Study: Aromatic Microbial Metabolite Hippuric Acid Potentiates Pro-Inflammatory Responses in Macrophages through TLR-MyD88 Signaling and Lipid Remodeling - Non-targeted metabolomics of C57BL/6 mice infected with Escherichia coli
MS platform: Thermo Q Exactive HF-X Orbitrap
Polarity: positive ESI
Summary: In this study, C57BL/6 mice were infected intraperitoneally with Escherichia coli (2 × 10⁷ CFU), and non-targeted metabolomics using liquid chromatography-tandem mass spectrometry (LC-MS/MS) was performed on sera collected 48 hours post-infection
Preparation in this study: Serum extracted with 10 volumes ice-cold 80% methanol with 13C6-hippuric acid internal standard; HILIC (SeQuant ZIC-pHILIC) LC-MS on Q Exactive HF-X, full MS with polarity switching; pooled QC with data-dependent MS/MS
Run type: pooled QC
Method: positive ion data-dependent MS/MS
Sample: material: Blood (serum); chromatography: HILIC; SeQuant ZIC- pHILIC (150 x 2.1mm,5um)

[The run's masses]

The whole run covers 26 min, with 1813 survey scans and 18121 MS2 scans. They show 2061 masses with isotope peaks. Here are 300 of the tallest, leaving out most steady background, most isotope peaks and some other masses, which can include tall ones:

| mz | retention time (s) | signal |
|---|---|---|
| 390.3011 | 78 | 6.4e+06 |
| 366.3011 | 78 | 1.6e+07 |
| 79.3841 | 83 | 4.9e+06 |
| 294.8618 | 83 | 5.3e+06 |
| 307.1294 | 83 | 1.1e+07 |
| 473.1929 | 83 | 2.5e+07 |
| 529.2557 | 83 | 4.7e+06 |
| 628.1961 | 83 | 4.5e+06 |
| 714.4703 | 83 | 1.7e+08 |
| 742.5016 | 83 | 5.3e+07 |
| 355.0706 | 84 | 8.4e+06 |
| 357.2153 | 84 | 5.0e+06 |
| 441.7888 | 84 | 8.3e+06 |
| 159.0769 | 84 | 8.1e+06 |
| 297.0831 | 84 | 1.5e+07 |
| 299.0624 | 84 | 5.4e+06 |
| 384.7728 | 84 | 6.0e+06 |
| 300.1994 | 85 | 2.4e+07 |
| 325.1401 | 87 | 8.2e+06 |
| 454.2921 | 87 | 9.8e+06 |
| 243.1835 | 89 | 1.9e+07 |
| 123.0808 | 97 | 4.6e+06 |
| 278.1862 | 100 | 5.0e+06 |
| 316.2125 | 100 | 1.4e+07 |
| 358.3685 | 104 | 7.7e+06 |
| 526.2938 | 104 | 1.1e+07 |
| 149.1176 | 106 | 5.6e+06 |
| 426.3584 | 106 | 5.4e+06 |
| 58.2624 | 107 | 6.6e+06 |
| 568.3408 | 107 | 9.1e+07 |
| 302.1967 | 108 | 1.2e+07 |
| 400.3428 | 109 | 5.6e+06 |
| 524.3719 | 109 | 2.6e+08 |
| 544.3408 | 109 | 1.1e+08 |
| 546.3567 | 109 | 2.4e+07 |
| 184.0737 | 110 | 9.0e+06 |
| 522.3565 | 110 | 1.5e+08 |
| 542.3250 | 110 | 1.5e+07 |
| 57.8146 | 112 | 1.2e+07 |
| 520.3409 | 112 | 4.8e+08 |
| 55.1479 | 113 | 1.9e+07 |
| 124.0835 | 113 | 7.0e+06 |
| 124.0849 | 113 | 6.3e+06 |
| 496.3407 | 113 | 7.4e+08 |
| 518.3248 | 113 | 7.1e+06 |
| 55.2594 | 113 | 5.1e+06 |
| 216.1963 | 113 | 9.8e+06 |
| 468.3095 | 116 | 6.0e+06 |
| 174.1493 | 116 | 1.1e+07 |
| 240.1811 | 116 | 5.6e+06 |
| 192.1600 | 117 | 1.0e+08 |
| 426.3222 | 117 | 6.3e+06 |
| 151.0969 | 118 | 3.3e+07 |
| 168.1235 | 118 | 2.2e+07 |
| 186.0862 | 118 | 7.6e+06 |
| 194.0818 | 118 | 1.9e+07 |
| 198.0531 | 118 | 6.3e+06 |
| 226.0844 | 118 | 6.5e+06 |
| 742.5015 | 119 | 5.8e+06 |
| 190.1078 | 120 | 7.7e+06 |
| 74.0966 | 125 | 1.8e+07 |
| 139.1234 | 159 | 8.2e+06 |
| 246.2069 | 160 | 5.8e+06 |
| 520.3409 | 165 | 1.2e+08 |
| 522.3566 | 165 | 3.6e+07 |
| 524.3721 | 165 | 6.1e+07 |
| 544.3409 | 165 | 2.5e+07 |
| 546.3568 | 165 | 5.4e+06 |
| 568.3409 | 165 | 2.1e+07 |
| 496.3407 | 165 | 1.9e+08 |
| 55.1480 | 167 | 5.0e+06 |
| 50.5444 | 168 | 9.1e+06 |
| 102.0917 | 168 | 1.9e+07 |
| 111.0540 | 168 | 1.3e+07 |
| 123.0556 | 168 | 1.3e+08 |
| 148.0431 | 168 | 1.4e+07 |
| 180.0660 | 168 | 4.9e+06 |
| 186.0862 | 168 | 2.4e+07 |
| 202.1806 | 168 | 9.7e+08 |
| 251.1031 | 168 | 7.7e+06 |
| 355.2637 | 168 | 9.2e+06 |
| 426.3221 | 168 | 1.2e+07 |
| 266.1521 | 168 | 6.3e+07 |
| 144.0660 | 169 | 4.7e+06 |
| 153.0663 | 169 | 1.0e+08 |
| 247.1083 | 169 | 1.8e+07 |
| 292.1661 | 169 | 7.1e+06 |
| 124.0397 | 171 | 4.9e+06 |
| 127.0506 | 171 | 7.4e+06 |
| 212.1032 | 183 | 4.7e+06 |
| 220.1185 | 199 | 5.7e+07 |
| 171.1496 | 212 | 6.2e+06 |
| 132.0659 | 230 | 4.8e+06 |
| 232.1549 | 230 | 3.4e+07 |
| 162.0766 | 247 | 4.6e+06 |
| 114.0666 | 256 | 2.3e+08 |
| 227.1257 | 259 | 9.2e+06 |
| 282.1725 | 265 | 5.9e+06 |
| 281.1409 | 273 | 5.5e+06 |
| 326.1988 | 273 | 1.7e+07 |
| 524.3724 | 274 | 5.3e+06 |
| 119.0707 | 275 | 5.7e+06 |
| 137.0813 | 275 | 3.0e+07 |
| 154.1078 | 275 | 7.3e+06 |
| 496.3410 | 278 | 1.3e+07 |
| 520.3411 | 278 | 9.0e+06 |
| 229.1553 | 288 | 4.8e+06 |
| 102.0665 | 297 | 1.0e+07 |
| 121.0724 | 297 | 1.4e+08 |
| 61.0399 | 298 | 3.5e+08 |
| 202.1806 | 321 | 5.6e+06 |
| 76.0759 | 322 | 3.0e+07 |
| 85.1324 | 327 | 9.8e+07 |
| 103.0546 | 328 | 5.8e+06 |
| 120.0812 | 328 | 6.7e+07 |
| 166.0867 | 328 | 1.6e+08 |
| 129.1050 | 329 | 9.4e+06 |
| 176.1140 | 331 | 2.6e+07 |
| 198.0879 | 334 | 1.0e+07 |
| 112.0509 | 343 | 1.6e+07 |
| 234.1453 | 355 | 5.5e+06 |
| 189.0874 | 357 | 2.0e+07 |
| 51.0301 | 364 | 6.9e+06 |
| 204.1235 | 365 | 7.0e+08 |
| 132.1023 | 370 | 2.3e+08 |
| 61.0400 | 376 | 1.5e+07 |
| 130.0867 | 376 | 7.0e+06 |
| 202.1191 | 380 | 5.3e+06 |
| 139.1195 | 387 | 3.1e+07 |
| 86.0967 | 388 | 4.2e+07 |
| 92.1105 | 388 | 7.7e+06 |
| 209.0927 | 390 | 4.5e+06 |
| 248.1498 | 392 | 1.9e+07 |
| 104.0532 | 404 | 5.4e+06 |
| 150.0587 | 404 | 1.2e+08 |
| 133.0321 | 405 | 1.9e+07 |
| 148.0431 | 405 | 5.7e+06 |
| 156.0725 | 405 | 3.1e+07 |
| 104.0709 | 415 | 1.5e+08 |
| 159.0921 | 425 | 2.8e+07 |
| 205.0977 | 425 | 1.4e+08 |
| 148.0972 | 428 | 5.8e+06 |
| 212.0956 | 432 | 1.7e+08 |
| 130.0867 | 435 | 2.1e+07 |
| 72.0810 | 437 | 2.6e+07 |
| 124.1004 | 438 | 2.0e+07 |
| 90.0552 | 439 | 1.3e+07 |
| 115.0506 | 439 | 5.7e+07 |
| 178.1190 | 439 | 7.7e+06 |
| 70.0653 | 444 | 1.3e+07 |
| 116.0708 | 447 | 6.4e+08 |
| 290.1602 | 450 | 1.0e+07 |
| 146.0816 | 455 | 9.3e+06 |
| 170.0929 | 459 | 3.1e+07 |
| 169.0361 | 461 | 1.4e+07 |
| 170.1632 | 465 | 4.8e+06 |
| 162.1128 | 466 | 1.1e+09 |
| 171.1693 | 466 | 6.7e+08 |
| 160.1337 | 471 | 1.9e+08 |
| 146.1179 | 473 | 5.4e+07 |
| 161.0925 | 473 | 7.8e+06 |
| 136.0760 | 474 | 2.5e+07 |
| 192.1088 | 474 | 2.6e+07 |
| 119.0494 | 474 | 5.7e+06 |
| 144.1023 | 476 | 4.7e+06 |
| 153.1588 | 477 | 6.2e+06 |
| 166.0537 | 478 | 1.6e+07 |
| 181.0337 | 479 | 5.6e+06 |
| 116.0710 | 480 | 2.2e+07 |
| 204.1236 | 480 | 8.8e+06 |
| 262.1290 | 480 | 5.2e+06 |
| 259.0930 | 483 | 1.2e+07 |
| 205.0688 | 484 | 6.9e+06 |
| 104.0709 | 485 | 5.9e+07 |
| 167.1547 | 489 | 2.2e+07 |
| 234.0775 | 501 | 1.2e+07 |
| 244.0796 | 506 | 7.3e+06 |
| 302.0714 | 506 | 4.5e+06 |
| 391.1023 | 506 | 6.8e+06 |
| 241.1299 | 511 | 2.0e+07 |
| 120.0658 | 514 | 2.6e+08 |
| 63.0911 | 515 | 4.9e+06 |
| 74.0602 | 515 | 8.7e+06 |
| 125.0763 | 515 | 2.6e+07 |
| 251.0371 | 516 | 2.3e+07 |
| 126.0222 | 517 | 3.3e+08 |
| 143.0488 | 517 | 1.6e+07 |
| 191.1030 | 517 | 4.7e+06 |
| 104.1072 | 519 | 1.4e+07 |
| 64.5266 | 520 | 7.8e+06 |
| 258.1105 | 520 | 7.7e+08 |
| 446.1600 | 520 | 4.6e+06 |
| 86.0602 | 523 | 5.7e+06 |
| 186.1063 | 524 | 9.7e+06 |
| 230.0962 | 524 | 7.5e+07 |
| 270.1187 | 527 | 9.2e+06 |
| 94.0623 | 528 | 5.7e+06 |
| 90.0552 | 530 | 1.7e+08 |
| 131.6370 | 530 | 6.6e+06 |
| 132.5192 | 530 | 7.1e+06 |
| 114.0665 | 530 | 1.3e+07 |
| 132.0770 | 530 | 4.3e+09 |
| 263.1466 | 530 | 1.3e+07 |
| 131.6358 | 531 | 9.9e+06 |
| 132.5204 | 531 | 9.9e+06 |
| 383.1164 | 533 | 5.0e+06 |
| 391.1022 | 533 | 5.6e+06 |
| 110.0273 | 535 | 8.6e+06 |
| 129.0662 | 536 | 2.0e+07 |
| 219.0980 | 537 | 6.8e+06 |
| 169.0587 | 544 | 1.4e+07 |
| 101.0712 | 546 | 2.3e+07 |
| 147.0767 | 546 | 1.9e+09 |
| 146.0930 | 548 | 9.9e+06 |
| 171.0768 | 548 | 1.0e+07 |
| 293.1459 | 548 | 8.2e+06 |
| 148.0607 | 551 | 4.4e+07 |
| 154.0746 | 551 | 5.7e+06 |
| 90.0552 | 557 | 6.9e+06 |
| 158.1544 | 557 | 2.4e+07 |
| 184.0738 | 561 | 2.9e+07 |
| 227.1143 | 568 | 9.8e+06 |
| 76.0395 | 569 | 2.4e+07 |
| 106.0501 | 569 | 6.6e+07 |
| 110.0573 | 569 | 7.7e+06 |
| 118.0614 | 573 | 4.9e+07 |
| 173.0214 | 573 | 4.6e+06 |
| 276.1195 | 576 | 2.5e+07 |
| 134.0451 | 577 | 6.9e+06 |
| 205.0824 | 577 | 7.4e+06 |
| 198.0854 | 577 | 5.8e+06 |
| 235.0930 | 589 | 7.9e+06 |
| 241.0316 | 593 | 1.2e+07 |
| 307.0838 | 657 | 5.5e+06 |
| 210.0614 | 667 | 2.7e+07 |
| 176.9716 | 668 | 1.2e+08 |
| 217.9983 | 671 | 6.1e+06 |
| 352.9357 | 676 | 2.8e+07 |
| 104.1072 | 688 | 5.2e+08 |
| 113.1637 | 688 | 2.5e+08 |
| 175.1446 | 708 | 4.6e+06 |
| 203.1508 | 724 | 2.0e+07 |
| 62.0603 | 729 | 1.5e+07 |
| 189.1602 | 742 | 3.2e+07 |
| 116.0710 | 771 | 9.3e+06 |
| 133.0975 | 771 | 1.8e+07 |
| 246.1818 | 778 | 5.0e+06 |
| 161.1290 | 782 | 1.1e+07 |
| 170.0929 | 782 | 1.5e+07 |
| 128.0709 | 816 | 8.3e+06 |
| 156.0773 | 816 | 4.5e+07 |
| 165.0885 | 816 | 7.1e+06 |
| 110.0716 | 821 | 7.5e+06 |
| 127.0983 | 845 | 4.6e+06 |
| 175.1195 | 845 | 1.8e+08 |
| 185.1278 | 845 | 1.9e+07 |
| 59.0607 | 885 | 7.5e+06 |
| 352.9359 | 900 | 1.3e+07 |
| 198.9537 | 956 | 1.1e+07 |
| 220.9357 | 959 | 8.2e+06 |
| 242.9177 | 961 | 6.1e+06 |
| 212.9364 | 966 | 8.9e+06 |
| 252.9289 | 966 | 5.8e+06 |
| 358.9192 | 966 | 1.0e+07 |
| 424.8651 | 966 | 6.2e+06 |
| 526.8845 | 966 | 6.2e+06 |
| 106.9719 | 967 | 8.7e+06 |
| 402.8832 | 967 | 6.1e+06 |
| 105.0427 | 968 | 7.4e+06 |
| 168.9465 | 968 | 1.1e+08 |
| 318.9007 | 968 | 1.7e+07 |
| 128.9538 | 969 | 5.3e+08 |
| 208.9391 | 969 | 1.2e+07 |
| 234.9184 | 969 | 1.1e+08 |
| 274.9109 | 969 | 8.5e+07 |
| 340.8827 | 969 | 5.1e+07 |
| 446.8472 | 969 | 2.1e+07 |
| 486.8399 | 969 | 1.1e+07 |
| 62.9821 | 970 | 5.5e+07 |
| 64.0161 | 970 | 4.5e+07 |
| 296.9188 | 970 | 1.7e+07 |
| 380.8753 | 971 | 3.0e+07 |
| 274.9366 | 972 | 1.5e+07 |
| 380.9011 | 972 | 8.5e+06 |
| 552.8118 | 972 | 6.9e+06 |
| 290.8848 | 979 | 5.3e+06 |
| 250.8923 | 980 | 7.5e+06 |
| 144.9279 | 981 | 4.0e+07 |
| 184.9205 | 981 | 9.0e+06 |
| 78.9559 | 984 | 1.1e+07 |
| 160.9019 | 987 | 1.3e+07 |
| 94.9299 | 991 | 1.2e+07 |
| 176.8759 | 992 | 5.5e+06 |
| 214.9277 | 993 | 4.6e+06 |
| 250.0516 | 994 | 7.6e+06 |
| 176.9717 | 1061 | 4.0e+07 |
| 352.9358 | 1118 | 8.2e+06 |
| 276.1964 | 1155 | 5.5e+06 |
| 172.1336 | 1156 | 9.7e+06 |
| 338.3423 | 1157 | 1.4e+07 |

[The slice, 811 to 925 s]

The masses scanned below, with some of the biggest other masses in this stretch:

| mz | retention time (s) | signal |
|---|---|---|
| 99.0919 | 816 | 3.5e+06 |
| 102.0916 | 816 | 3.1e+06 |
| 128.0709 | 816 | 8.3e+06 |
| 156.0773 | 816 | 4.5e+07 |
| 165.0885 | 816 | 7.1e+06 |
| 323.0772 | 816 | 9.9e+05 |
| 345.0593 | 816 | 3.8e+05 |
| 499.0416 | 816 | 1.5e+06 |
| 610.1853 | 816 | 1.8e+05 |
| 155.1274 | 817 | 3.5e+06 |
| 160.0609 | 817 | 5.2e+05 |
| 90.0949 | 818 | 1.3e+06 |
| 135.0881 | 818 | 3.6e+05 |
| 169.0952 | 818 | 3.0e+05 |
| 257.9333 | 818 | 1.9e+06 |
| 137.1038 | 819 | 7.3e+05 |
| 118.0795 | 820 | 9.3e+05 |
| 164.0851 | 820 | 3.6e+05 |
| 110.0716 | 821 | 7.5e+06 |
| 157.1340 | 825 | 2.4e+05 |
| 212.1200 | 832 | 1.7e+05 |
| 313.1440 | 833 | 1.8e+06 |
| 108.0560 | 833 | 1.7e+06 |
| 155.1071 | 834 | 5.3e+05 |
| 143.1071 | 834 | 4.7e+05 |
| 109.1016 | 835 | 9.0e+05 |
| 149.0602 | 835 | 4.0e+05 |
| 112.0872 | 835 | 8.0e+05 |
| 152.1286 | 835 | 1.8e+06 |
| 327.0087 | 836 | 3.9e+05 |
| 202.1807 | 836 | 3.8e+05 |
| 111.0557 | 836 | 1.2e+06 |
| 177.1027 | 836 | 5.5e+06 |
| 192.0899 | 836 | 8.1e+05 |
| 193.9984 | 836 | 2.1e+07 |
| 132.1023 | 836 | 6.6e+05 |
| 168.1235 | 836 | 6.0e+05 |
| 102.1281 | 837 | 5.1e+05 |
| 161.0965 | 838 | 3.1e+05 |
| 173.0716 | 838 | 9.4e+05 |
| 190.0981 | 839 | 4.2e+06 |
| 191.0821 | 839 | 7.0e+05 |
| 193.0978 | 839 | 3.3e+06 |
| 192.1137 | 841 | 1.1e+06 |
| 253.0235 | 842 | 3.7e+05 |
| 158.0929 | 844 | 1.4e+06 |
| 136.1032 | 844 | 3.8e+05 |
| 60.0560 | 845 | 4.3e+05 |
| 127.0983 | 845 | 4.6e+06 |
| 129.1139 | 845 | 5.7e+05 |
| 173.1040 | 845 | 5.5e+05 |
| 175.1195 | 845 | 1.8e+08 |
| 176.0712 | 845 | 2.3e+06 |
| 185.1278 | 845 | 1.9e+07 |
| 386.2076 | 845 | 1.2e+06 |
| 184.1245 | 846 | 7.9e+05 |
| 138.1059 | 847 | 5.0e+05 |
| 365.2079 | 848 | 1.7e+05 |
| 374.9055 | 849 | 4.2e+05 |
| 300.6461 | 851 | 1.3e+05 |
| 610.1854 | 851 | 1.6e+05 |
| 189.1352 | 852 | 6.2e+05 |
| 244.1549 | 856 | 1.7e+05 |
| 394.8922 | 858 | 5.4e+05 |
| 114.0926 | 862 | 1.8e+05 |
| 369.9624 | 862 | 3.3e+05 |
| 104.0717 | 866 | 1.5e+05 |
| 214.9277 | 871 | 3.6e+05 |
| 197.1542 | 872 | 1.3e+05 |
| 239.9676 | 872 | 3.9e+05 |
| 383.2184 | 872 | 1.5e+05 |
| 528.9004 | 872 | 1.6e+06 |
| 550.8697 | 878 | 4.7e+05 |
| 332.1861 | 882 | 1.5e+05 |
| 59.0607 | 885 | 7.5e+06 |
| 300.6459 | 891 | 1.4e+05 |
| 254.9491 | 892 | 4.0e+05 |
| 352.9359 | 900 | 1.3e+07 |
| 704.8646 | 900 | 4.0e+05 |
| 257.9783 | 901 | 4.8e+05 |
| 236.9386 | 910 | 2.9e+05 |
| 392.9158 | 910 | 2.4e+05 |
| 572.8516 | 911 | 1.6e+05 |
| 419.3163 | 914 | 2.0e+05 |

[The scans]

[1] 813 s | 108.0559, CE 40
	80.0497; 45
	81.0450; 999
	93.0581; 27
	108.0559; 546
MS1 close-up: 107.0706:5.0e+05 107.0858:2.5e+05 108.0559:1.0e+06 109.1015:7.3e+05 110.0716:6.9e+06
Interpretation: Likely formula C5H5N3 ([M+H]+, ion C5H6N3+). Confidence 0.99.
Assigned peaks: 108.0559 = C5H6N3+ (precursor); 81.0450 = C4H5N2+ (loss of HCN)

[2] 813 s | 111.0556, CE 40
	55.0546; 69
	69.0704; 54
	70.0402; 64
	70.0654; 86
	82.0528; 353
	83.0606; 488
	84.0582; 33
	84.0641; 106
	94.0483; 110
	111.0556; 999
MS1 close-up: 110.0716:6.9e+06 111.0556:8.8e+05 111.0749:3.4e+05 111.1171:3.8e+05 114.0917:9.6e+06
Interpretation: Tentatively Imidazole-4-acetaldehyde, O=CCc1c[nH]cn1 (C5H6N2O, [M+H]+). Confidence 0.69. Class: Azoles. A better scan would help confirm this. The spectrum may be mixed.
Assigned peaks: 111.0556 = C5H7N2O+ (precursor); 83.0606 = C4H7N2+ (loss of CO); 55.0546 = C4H7+ (loss of CN2O)
Ranked candidates for C5H6N2O [M+H]+: Imidazole-4-acetaldehyde, O=CCc1c[nH]cn1 0.69; none of these 0.31

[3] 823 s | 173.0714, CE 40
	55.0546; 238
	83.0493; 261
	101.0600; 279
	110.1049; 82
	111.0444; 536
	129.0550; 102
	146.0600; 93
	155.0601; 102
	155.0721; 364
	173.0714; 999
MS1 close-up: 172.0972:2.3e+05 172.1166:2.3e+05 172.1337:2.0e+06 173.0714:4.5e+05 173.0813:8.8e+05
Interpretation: Best ion formula, uncertain: C10H9N2O+. The spectrum may be mixed.

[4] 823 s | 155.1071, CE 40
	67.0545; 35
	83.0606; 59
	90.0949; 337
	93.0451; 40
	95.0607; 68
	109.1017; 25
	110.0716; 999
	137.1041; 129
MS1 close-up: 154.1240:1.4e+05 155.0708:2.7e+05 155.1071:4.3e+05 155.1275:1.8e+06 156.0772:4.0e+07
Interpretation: Best ion formula, uncertain: C9H15O2+. A better scan would help confirm this. The spectrum may be mixed.

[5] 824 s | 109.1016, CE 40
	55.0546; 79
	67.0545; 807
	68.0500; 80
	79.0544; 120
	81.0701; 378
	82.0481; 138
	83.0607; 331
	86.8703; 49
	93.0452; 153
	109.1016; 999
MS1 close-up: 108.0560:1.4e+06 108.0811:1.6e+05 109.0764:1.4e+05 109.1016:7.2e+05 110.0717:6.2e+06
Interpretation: Composition C8H13+; not identified further. Confidence 1.00.
Assigned peaks: 109.1016 = C8H13+ (precursor); 81.0701 = C6H9+ (loss of C2H4); 79.0544 = C6H7+ (loss of C2H6); 67.0545 = C5H7+ (loss of C3H6); 55.0546 = C4H7+ (loss of C4H6)

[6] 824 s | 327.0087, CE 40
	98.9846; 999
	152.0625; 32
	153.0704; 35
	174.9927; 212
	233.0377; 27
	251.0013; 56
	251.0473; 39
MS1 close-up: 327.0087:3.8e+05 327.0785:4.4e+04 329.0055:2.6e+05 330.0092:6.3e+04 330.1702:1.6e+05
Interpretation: Best ion formula, uncertain: C9H19Cl3O4P+.

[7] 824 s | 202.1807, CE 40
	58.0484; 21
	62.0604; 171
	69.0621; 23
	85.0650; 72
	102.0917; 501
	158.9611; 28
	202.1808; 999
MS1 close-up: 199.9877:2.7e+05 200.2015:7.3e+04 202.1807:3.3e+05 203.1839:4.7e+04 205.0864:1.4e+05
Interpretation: [M+H]+ of C11H23NO2; a weak lead is 4-Hydroxy-1-(2-hydroxyethyl)-2,2,6,6-tetramethylpiperidine, CC1(C)CC(O)CC(C)(C)N1CCO or something close to it. Confidence 0.52. Class: Piperidines.
Assigned peaks: 202.1808 = C11H24NO2+ (precursor); 102.0917 = C5H12NO+; 85.0650 = C5H9O+; 62.0604 = C2H8NO+
Ranked candidates for C11H23NO2 [M+H]+: 4-Hydroxy-1-(2-hydroxyethyl)-2,2,6,6-tetramethylpiperidine, CC1(C)CC(O)CC(C)(C)N1CCO 0.39; 1-(2-hydroxyethyl)-2,2,5,6-tetramethylpiperidin-4-ol, CC1C(O)CC(C)(C)N(CCO)C1C 0.04; 1-(2-hydroxyethyl)-2,2,5,5-tetramethylpiperidin-4-ol, CC1(C)CN(CCO)C(C)(C)CC1O 0.04; none of these 0.53

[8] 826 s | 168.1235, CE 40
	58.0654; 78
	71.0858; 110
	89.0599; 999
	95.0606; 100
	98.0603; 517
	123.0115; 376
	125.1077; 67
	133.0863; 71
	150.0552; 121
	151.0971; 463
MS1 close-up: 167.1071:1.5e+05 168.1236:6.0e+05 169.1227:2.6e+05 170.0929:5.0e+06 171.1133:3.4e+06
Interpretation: Composition C6H18NO4+; not identified further. Confidence 1.00. Class: Organooxygen compounds.
Assigned peaks: 151.0971 = C6H15O4+ (loss of NH3); 133.0863 = C6H13O3+ (loss of H2O + NH3); 89.0599 = C4H9O2+; 71.0858 = C5H11+

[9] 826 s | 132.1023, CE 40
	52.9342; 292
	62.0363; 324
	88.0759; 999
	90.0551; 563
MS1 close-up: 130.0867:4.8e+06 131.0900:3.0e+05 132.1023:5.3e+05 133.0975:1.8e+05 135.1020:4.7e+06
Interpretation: Composition C6H14NO2+; not identified further. Confidence 0.98.
Assigned peaks: 90.0551 = C3H8NO2+ (loss of C3H6); 88.0759 = C4H10NO+ (loss of C2H4O)

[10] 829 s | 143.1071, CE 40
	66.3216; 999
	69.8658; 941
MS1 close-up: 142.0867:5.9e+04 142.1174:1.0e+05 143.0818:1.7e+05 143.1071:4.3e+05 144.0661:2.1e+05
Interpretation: Best ion formula, uncertain: C8H15O2+. A better scan would help confirm this.

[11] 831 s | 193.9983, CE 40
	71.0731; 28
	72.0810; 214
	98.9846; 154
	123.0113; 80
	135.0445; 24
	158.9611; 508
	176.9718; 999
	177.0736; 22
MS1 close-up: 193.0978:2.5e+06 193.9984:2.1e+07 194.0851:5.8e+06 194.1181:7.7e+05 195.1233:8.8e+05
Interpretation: [M+NH4]+ of CH6O6P2, probably Medronic acid, O=P(O)(O)CP(=O)(O)O. Confidence 0.80. Class: Organic phosphonic acids and derivatives.
Assigned peaks: 176.9718 = CH7O6P2+ (loss of NH3); 158.9611 = CH5O5P2+ (loss of H2O + NH3)
Ranked candidates for CH6O6P2 [M+NH4]+: Medronic acid, O=P(O)(O)CP(=O)(O)O 0.80; none of these 0.20

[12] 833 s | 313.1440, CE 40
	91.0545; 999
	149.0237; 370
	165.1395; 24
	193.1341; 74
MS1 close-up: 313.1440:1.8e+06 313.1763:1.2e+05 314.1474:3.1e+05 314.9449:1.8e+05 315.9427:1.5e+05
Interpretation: Likely Benzyl butyl phthalate, CCCCOC(=O)c1ccccc1C(=O)OCc1ccccc1 or a close isomer (C19H20O4, [M+H]+). Confidence 0.86. Class: Benzene and substituted derivatives.
Assigned peaks: 149.0237 = C8H5O3+; 91.0545 = C7H7+

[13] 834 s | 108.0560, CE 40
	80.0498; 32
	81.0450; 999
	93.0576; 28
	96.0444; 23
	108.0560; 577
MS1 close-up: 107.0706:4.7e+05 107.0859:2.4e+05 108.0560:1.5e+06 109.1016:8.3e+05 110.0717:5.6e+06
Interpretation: Likely formula C5H5N3 ([M+H]+, ion C5H6N3+). Confidence 0.98.
Assigned peaks: 108.0560 = C5H6N3+ (precursor); 81.0450 = C4H5N2+ (loss of HCN)
Ranked candidates for C5H5N3 [M+H]+: 2-(1H-imidazol-5-yl)acetonitrile, N#CCc1cnc[nH]1 0.18; none of these 0.82

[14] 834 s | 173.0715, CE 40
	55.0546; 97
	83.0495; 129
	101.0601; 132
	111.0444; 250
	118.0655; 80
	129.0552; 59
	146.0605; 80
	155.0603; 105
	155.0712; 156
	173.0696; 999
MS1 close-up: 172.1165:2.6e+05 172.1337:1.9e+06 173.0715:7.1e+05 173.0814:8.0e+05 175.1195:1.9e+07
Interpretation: Losses from the precursor: H2O to 155.0603, HCN to 146.0605. Fragments with one fitting formula: 118.0655 C8H8N+, 83.0495 C5H7O+, 55.0546 C4H7+. The spectrum may be mixed.

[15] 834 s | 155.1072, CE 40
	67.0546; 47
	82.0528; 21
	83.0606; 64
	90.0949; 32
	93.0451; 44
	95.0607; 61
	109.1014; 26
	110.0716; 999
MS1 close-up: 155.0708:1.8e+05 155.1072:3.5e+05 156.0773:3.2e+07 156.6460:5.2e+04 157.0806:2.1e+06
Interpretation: Best ion formula, uncertain: C9H15O2+. The call may need more than this one scan.

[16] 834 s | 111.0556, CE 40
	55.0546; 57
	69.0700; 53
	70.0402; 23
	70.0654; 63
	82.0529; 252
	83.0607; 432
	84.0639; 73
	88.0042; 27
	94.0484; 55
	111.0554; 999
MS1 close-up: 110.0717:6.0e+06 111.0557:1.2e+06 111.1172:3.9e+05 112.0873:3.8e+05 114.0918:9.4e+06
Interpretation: [M+H]+ of C5H6N2O, probably Imidazole-4-acetaldehyde, O=CCc1c[nH]cn1. Confidence 0.79. Class: Azoles. The spectrum may be mixed.
Assigned peaks: 111.0554 = C5H7N2O+ (precursor); 83.0607 = C4H7N2+ (loss of CO); 55.0546 = C4H7+ (loss of CN2O)
Ranked candidates for C5H6N2O [M+H]+: Imidazole-4-acetaldehyde, O=CCc1c[nH]cn1 0.79; none of these 0.21

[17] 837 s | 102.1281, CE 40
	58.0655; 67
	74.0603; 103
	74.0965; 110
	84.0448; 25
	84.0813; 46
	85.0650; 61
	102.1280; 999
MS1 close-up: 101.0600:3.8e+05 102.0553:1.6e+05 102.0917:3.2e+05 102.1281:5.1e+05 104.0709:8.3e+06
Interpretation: [M+H]+ of C6H15N, probably Triethylamine, CCN(CC)CC.

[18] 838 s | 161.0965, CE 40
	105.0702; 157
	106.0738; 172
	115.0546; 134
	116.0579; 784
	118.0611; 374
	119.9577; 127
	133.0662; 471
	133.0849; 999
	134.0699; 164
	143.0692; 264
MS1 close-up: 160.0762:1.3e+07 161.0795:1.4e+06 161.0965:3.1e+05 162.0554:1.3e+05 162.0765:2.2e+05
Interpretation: Best ion formula, uncertain: C11H13O+. Possibly formed in the source. The spectrum may be mixed.

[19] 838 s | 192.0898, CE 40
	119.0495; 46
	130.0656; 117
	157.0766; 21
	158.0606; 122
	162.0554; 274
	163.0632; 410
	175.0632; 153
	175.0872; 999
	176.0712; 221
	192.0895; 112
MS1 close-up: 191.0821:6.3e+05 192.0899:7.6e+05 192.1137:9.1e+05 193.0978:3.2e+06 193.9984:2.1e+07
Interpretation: Reads as calcium adduct ion (CaC4H16N4O2+). Confidence 0.66. The spectrum may be mixed.

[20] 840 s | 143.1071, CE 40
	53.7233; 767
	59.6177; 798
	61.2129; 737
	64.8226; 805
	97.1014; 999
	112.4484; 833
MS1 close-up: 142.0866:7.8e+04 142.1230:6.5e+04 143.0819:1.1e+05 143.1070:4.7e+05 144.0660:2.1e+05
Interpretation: Composition C8H15O2+; not identified further. A better scan would help confirm this.

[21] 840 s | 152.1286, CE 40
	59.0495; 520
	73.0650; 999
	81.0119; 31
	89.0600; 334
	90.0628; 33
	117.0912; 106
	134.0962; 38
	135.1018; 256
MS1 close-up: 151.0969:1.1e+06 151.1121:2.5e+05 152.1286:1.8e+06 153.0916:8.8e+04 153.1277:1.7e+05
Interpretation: Likely formula C6H14O3 ([M+NH4]+, ion C6H18NO3+). Confidence 0.97. Class: Organooxygen compounds.
Assigned peaks: 135.1018 = C6H15O3+ (loss of NH3); 117.0912 = C6H13O2+ (loss of H2O + NH3); 89.0600 = C4H9O2+; 73.0650 = C4H9O+; 59.0495 = C3H7O+
Ranked candidates for C6H14O3 [M+NH4]+: 2-(2-Ethoxyethoxy)ethanol, CCOCCOCCO 0.60; none of these 0.40

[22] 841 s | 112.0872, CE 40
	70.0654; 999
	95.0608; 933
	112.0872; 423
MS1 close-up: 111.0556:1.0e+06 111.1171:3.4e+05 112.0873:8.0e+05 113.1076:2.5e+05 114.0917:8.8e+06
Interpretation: Likely formula C5H9N3 ([M+H]+, ion C5H10N3+). Confidence 0.95.
Assigned peaks: 112.0872 = C5H10N3+ (precursor); 95.0608 = C5H7N2+ (loss of NH3); 70.0654 = C4H8N+ (loss of CH2N2)
Ranked candidates for C5H9N3 [M+H]+: 2,5-dihydropyrrole-1-carboximidamide, N=C(N)N1CC=CC1 0.05; Histamine, NCCc1c[nH]cn1 0.05; 6-methyl-4,5-dihydropyrimidin-2-amine, CC1=NC(N)=NCC1 0.04; none of these 0.86

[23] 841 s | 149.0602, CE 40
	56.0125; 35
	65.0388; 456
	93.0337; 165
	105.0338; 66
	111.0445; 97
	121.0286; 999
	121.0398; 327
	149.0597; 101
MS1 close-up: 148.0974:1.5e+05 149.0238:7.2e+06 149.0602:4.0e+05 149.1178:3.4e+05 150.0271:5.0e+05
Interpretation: Composition C9H9O2+; not identified further. Confidence 1.00.
Assigned peaks: 149.0597 = C9H9O2+ (precursor); 121.0286 = C7H5O2+ (loss of C2H4); 111.0445 = C6H7O2+ (loss of C3H2); 105.0338 = C7H5O+ (loss of C2H4O); 93.0337 = C6H5O+ (loss of C3H4O); 65.0388 = C5H5+ (loss of C4H4O2)
Ranked candidates for C9H10O3 [M+H-H2O]+: Ethyl salicylate, CCOC(=O)c1ccccc1O 0.20; 2-Ethoxybenzoic acid, CCOc1ccccc1C(=O)O 0.03; none of these 0.77

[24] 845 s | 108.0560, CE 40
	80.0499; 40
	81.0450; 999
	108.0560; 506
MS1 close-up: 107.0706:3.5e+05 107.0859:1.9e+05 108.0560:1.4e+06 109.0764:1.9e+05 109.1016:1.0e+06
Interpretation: Likely formula C5H5N3 ([M+H]+, ion C5H6N3+). Confidence 0.98.
Assigned peaks: 108.0560 = C5H6N3+ (precursor); 81.0450 = C4H5N2+ (loss of HCN)
Ranked candidates for C5H5N3 [M+H]+: 2-(1H-imidazol-5-yl)acetonitrile, N#CCc1cnc[nH]1 0.18; none of these 0.82

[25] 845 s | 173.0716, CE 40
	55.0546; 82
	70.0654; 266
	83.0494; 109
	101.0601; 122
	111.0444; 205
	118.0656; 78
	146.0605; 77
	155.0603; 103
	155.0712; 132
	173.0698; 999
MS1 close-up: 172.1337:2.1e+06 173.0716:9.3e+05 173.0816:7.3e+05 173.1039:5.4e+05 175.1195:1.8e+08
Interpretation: Losses from the precursor: H2O to 155.0603. Fragments with one fitting formula: 118.0656 C8H8N+, 83.0494 C5H7O+, 55.0546 C4H7+. The spectrum may be mixed.

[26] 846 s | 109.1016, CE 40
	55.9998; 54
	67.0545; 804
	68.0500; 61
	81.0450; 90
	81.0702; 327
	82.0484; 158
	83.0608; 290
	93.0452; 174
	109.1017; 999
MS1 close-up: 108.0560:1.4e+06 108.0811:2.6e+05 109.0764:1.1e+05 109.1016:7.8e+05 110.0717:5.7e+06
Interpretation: Composition C8H13+; not identified further. Confidence 1.00.
Assigned peaks: 109.1017 = C8H13+ (precursor); 81.0702 = C6H9+ (loss of C2H4); 67.0545 = C5H7+ (loss of C3H6)

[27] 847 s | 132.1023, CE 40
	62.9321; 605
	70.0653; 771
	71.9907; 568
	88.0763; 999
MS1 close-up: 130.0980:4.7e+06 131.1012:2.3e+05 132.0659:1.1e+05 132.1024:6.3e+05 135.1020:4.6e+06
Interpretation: Likely formula C6H13NO2 ([M+H]+, ion C6H14NO2+). Confidence 0.78.
Assigned peaks: 88.0763 = C4H10NO+ (loss of C2H4O); 70.0653 = C4H8N+ (loss of C2H6O2)
Ranked candidates for C6H13NO2 [M+H]+: 4-(2-Hydroxyethyl)morpholine, OCCN1CCOCC1 0.36; none of these 0.64

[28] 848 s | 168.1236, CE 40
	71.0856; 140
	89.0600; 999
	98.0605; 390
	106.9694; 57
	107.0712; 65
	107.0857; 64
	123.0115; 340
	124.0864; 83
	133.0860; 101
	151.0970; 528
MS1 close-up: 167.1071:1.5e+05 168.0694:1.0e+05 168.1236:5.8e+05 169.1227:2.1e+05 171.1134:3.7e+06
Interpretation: Composition C6H18NO4+; not identified further. Confidence 1.00. Class: Organooxygen compounds.
Assigned peaks: 151.0970 = C6H15O4+ (loss of NH3); 133.0860 = C6H13O3+ (loss of H2O + NH3); 107.0712 = C4H11O3+ (loss of C2H7NO); 89.0600 = C4H9O2+; 71.0856 = C5H11+

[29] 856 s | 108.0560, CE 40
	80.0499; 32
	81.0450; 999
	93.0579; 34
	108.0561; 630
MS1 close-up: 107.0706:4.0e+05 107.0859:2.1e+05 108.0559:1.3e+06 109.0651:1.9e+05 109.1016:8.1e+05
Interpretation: Likely formula C5H5N3 ([M+H]+, ion C5H6N3+). Confidence 0.98.
Assigned peaks: 108.0561 = C5H6N3+ (precursor); 81.0450 = C4H5N2+ (loss of HCN)
Ranked candidates for C5H5N3 [M+H]+: 2-(1H-imidazol-5-yl)acetonitrile, N#CCc1cnc[nH]1 0.18; none of these 0.82

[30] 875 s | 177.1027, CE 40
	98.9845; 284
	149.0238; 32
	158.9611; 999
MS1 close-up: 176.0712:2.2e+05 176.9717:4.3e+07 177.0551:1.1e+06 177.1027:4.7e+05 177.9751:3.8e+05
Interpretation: Best ion formula, uncertain: C10H13N2O+. Much of the strong signal is not assigned to this ion. The spectrum may be mixed.

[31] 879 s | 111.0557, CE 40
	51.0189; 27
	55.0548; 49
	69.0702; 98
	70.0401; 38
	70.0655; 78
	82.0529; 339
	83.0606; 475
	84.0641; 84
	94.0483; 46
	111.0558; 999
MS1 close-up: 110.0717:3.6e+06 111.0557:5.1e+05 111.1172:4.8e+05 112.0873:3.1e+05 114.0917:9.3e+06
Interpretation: Likely formula C5H6N2O ([M+H]+, ion C5H7N2O+). A better scan would help confirm this. Confidence 0.92. The spectrum may be mixed.
Assigned peaks: 111.0558 = C5H7N2O+ (precursor); 83.0606 = C4H7N2+ (loss of CO); 55.0548 = C4H7+ (loss of CN2O)
Ranked candidates for C5H6N2O [M+H]+: Imidazole-4-acetaldehyde, O=CCc1c[nH]cn1 0.32; none of these 0.68

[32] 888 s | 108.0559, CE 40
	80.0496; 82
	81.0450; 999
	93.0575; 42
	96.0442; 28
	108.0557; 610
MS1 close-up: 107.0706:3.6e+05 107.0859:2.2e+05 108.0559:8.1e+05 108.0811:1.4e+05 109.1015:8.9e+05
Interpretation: Likely formula C5H5N3 ([M+H]+, ion C5H6N3+). Confidence 0.98.
Assigned peaks: 108.0557 = C5H6N3+ (precursor); 81.0450 = C4H5N2+ (loss of HCN)
Ranked candidates for C5H5N3 [M+H]+: 2-(1H-imidazol-5-yl)acetonitrile, N#CCc1cnc[nH]1 0.18; none of these 0.82

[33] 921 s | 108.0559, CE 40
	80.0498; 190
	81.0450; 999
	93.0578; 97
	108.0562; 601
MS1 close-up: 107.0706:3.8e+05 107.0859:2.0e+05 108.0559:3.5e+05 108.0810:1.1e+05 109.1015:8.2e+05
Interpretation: Likely formula C5H5N3 ([M+H]+, ion C5H6N3+). Confidence 0.98.
Assigned peaks: 108.0562 = C5H6N3+ (precursor); 81.0450 = C4H5N2+ (loss of HCN)
Ranked candidates for C5H5N3 [M+H]+: 2-(1H-imidazol-5-yl)acetonitrile, N#CCc1cnc[nH]1 0.18; none of these 0.82

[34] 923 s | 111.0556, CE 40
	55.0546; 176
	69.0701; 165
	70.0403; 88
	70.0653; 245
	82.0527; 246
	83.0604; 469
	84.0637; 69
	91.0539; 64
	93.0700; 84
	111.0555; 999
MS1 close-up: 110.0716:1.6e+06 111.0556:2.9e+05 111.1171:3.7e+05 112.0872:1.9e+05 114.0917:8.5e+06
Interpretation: Likely formula C5H6N2O ([M+H]+, ion C5H7N2O+). Confidence 0.96.
Assigned peaks: 111.0555 = C5H7N2O+ (precursor); 83.0604 = C4H7N2+ (loss of CO); 55.0546 = C4H7+ (loss of CN2O)
Ranked candidates for C5H6N2O [M+H]+: Imidazole-4-acetaldehyde, O=CCc1c[nH]cn1 0.19; none of these 0.81

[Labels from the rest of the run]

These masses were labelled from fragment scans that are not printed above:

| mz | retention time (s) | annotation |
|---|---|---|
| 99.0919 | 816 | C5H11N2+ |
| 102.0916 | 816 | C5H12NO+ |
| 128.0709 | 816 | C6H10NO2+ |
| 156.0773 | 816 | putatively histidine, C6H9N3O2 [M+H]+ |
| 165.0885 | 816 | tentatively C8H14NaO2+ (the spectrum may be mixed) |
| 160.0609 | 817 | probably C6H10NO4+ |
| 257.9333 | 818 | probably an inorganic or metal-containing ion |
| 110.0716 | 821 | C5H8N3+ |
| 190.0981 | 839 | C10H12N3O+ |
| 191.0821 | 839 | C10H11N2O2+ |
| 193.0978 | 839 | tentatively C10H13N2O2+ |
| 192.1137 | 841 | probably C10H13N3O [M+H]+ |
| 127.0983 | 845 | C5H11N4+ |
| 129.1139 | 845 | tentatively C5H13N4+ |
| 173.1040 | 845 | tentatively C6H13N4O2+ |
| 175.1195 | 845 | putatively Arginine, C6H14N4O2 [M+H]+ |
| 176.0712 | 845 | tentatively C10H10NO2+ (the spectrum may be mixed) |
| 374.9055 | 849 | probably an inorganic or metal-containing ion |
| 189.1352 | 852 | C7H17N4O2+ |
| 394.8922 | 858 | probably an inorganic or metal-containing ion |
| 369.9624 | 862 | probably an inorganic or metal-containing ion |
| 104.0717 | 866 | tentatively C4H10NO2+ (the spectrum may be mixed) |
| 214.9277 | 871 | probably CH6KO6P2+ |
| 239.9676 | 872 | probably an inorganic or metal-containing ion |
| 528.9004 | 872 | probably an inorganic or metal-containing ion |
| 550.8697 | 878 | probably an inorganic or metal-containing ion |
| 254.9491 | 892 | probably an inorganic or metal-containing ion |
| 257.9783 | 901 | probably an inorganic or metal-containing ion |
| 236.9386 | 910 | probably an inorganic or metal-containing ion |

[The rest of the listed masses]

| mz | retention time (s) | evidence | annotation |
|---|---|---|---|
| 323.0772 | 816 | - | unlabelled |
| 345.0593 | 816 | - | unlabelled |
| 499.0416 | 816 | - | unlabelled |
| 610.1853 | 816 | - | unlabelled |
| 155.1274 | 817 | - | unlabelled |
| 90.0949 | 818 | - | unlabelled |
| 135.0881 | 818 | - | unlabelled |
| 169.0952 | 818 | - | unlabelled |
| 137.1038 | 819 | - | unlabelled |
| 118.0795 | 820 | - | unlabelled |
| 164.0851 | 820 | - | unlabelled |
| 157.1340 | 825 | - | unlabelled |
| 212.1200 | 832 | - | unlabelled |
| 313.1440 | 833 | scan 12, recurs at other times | likely Benzyl butyl phthalate or an isomer, C19H20O4 [M+H]+, usually a lab contaminant (perhaps background, or a peak's tail) |
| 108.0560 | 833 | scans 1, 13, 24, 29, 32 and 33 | probably C5H5N3 [M+H]+ |
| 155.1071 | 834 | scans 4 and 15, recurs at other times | tentatively C9H15O2+ (the spectrum may be mixed) (perhaps background, or a peak's tail) |
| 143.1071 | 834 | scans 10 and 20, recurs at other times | tentatively C8H15O2+ (perhaps background, or a peak's tail) |
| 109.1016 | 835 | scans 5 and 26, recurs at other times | C8H13+ (perhaps background, or a peak's tail) |
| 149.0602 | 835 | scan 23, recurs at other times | C9H9O2+ (perhaps background, or a peak's tail) |
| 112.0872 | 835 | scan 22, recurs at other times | probably C5H9N3 [M+H]+ (perhaps background, or a peak's tail) |
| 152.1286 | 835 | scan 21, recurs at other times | probably C6H14O3 [M+NH4]+ (perhaps background, or a peak's tail) |
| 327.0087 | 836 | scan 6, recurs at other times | tentatively C9H19Cl3O4P+ (perhaps background, or a peak's tail) |
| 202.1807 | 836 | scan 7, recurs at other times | tentatively 4-Hydroxy-1-(2-hydroxyethyl)-2,2,6,6-tetramethylpiperidine or an isomer, C11H23NO2 [M+H]+, usually a lab contaminant (perhaps background, or a peak's tail) |
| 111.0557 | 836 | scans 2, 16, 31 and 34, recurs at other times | likely Imidazole-4-acetaldehyde, C5H6N2O [M+H]+ (the spectrum may be mixed) (perhaps background, or a peak's tail) |
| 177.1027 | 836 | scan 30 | tentatively C10H13N2O+ (the spectrum may be mixed) |
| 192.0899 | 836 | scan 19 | probably a calcium adduct ion |
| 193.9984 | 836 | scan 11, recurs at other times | likely Medronic acid, CH6O6P2 [M+NH4]+ (perhaps background, or a peak's tail) |
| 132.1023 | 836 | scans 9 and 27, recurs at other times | probably C6H13NO2 [M+H]+ (perhaps background, or a peak's tail) |
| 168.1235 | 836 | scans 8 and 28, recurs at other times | C6H18NO4+ (perhaps background, or a peak's tail) |
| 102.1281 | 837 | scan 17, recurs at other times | likely Triethylamine, C6H15N [M+H]+, usually a lab contaminant (perhaps background, or a peak's tail) |
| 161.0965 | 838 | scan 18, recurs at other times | tentatively C11H13O+ (the spectrum may be mixed) (perhaps background, or a peak's tail) |
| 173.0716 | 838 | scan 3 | tentatively C10H9N2O+ (the spectrum may be mixed) |
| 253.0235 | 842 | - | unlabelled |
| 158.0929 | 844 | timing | probably [M+H-NH3]+ of the molecule that gives 175.1195 (putatively Arginine) |
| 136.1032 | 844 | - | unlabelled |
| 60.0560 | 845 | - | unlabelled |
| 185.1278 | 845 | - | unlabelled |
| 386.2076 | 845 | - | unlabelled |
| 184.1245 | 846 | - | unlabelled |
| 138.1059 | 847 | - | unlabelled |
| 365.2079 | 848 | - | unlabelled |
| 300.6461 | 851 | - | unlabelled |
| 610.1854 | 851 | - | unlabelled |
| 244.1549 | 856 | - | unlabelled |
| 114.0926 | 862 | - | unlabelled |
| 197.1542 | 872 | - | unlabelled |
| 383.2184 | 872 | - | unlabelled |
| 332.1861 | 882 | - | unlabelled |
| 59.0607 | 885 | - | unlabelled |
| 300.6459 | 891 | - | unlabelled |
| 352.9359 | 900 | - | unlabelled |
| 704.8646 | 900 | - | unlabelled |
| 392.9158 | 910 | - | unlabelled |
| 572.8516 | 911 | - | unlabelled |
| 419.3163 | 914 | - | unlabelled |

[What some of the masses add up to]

- At 845 s, 2 masses probably come from one molecule, putatively Arginine (C6H14N4O2): 175.1195 [M+H]+ and 158.0929 [M+H-NH3]+.